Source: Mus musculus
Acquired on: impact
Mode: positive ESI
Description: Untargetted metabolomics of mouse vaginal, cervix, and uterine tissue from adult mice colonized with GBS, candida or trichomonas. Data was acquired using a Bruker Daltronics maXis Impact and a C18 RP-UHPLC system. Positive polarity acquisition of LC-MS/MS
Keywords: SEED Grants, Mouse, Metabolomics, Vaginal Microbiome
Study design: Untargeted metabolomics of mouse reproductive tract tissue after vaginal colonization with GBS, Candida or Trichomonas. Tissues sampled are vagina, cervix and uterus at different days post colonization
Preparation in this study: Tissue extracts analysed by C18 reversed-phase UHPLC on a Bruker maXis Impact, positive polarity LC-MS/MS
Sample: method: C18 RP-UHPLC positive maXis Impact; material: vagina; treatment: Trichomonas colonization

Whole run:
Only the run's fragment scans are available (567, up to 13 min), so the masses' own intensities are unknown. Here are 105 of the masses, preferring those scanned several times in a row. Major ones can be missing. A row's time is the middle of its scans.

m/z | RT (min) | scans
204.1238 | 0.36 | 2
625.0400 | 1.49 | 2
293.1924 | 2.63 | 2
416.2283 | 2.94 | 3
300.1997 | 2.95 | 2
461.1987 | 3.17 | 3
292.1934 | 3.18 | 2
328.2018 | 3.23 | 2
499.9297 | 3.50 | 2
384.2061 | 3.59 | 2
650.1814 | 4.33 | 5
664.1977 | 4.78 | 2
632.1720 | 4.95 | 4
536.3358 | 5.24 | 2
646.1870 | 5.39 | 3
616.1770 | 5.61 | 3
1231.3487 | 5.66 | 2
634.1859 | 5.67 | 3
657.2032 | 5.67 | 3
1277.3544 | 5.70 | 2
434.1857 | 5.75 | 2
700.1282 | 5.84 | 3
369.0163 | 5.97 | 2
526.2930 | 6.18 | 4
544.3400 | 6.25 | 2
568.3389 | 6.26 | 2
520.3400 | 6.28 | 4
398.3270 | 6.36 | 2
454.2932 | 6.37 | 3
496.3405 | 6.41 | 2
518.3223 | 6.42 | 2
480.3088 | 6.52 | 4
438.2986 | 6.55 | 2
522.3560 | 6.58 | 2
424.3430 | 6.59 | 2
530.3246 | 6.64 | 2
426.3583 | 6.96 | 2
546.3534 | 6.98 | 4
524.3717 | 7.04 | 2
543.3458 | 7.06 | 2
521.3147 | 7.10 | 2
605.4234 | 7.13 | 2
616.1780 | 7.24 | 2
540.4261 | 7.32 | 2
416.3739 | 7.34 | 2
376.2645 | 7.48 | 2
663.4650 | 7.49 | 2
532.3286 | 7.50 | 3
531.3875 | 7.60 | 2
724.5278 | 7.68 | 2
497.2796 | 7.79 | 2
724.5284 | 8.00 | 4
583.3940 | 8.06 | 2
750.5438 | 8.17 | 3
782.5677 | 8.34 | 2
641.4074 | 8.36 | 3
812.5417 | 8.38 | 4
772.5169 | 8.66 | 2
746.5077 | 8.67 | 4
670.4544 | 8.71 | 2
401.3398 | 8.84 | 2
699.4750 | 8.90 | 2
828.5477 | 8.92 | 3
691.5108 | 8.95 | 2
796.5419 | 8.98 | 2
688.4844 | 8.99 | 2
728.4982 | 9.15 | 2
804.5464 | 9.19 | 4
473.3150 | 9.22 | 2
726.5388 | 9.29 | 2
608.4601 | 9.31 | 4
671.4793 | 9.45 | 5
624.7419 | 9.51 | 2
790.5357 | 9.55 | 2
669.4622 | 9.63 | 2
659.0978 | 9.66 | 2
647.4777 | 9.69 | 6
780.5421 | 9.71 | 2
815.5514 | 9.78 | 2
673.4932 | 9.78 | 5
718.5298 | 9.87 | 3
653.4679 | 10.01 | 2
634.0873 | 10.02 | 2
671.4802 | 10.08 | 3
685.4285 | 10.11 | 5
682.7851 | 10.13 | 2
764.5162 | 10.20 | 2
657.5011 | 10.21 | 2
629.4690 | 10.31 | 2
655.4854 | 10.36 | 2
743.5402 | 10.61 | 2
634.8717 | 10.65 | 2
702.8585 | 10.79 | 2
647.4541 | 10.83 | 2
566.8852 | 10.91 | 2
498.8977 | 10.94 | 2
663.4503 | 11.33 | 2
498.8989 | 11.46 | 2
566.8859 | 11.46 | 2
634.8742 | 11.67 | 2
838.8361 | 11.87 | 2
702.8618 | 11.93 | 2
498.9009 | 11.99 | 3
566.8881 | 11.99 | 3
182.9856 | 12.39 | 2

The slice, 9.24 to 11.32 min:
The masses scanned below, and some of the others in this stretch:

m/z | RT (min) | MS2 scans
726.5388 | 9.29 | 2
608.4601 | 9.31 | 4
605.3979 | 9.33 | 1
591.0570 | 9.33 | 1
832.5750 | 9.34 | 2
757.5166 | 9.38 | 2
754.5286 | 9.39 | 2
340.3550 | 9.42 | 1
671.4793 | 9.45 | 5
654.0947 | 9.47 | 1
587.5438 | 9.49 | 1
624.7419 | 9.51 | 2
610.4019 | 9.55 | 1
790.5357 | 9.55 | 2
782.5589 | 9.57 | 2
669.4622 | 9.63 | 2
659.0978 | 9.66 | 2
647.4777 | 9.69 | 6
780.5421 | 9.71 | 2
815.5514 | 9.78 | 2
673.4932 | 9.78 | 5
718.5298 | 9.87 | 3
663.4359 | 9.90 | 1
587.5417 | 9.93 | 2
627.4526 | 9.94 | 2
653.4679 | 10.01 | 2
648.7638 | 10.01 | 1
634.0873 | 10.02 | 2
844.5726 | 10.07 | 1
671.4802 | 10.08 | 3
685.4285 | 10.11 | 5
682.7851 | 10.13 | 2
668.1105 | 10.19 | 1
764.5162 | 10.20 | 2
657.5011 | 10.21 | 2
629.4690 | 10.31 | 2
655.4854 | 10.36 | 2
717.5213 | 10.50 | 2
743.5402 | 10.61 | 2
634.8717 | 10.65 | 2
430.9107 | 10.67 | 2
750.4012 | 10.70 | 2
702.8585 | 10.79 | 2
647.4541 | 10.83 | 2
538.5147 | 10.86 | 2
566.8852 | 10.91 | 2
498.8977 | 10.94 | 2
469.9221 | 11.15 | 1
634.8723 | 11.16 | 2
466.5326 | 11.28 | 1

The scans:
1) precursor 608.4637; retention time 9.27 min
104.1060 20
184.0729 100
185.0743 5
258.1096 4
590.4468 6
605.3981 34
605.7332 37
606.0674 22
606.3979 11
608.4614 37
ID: Composition C32H67NO7P+; not identified further. This scan alone may not settle the call.

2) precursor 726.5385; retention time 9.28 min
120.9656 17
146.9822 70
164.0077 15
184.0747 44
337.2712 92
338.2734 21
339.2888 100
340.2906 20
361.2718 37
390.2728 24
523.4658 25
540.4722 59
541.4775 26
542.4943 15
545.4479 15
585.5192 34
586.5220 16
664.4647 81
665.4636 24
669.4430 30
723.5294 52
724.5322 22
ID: Best ion formula, uncertain: C41H77NO7P+. This scan alone may not settle the call.

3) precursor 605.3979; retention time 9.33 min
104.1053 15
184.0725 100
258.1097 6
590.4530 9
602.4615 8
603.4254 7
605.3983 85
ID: Best ion formula, uncertain: C30H58N2O8P+. This scan alone may not settle the call.

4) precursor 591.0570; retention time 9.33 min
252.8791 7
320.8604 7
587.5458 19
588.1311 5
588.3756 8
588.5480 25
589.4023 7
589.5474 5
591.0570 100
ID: Likely inorganic or metal-containing ion. (p = 0.80)

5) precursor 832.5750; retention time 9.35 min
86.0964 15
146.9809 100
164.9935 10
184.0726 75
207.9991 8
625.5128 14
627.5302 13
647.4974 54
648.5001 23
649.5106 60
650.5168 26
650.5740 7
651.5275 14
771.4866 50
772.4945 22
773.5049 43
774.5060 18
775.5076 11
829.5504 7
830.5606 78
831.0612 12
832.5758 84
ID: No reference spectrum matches. Formula: undetermined. Mass differences fit C3H9N to 773.5049. Low-mass fragments fit 86.0964 C5H12N+.

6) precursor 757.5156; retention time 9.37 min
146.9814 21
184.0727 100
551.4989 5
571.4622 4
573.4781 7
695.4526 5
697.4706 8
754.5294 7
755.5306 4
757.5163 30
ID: A weak lead: PS O-34:5, C40H70NO9P, [M+NH4]+. This scan alone may not settle the call. (p = 0.68).
Peak formulas, by exact mass: 757.5163 C40H74N2O9P+ (precursor); 146.9814 C3HNO6+•

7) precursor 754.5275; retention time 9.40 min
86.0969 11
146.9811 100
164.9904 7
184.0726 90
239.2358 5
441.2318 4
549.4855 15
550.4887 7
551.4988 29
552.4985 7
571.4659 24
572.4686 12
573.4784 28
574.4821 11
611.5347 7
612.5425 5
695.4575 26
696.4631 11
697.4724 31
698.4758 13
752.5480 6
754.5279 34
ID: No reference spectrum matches. Formula: undetermined. Mass differences fit C3H9N to 695.4575. Low-mass fragments fit 86.0969 C5H12N+.

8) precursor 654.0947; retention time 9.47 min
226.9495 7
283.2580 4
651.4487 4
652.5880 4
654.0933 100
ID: Likely inorganic or metal-containing ion. This scan alone may not settle the call. (p = 0.78)

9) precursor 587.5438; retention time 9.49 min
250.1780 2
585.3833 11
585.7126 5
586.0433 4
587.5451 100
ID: Likely inorganic or metal-containing ion. This scan alone may not settle the call. (p = 0.53)

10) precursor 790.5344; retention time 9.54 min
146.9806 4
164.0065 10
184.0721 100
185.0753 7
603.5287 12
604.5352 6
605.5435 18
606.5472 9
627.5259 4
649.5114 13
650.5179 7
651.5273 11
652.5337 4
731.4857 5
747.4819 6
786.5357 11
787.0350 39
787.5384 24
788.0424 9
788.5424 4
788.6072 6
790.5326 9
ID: Best ion formula, uncertain: C45H77NO8P+. This scan alone may not settle the call.

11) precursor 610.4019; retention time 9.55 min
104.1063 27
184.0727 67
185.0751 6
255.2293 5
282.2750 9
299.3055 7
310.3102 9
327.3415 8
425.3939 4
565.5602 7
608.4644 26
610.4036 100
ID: Best ion formula, uncertain: C35H58NNaO4P+. This scan alone may not settle the call.

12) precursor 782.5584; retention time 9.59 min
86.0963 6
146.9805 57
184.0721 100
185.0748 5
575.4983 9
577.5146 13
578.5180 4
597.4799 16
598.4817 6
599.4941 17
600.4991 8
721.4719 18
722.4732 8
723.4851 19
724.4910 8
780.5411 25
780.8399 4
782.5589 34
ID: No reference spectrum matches. Formula: undetermined. Mass differences fit C3H9N to 723.4851. Low-mass fragments fit 86.0963 C5H12N+.

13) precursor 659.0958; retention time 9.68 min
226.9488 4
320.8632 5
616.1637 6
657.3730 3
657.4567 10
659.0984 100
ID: Likely inorganic or metal-containing ion. This scan alone may not settle the call. (p = 0.78)

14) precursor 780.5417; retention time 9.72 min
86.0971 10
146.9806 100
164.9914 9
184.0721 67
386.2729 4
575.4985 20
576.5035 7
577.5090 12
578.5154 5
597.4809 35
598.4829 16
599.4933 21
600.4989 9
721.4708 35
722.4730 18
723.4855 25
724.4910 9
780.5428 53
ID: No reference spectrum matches. Formula: undetermined. Mass differences fit C3H9N to 721.4708. Low-mass fragments fit 86.0971 C5H12N+.

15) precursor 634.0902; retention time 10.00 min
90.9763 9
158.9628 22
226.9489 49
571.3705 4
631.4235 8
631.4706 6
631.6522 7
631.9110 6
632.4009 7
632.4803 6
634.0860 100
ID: Likely inorganic or metal-containing ion. (p = 0.80)

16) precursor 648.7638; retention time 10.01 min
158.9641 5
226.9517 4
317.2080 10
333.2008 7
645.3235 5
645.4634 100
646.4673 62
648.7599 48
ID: Likely inorganic or metal-containing ion. This scan alone may not settle the call. (p = 0.69)

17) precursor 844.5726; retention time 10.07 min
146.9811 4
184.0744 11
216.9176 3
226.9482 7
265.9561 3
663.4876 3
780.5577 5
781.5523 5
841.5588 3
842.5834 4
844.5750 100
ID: Best ion formula, uncertain: C45H83NO11P+. This scan alone may not settle the call. (p = 0.74).
Peak formulas, by exact mass: 844.5750 C45H83NO11P+ (precursor); 780.5577 C44H79NO8P+; 663.4876 C39H67O8+; 226.9482 C3H2NO9P+•; 184.0744 C5H15NO4P+; 146.9811 C3HNO6+•

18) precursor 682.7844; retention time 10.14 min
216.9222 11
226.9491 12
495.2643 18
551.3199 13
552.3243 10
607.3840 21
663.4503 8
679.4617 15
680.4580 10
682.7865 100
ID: Likely inorganic or metal-containing ion. This scan alone may not settle the call. (p = 0.71)

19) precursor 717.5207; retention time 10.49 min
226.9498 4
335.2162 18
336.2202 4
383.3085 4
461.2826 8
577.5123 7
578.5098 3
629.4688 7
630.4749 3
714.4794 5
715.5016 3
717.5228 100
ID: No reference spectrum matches. Ranked ion formulas (unconfirmed): C38H74N2O8P+ 0.09.

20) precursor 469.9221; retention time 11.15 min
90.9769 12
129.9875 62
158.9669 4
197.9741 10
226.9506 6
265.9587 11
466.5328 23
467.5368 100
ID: Likely inorganic or metal-containing ion. (p = 0.80)

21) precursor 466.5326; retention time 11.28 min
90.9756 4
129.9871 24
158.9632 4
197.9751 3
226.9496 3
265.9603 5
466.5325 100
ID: Likely inorganic or metal-containing ion. (p = 0.80)

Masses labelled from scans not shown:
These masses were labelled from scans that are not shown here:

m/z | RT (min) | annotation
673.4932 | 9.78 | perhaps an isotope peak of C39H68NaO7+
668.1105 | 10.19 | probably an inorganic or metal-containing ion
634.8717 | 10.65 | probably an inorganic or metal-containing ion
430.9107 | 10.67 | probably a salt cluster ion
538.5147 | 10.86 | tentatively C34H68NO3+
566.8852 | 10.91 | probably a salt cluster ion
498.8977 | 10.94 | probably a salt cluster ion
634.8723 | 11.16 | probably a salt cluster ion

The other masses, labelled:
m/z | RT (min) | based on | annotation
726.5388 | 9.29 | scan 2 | tentatively C41H77NO7P+
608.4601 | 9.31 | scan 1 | probably C32H67NO7P+
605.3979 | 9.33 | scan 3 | tentatively C30H58N2O8P+
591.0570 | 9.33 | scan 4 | probably an inorganic or metal-containing ion
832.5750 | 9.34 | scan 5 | unknown
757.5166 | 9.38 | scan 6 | tentatively PS O-34:5, C40H70NO9P [M+NH4]+
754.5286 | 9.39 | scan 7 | unknown
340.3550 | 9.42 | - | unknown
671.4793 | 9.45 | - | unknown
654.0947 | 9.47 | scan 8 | probably an inorganic or metal-containing ion
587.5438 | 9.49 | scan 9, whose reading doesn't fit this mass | unknown
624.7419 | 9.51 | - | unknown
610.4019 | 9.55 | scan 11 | tentatively C35H58NNaO4P+
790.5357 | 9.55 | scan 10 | tentatively C45H77NO8P+
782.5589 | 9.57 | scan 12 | unknown
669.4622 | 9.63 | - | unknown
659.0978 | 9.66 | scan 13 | probably an inorganic or metal-containing ion
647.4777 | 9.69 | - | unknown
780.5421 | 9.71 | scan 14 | unknown
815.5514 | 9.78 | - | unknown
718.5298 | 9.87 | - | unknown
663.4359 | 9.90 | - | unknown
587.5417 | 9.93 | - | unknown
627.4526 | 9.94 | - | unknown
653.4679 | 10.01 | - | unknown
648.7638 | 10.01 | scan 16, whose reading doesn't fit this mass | unknown
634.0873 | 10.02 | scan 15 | probably an inorganic or metal-containing ion
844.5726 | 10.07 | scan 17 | tentatively C45H83NO11P+
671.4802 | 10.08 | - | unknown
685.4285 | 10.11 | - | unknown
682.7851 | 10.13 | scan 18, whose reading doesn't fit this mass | unknown
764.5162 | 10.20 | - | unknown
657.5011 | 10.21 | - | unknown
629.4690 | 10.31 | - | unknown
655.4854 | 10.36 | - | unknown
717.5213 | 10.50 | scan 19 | unknown
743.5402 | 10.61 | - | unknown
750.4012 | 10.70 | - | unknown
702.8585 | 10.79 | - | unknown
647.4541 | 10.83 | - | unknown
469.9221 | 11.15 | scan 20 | probably an inorganic or metal-containing ion
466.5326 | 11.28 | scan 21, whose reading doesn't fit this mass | unknown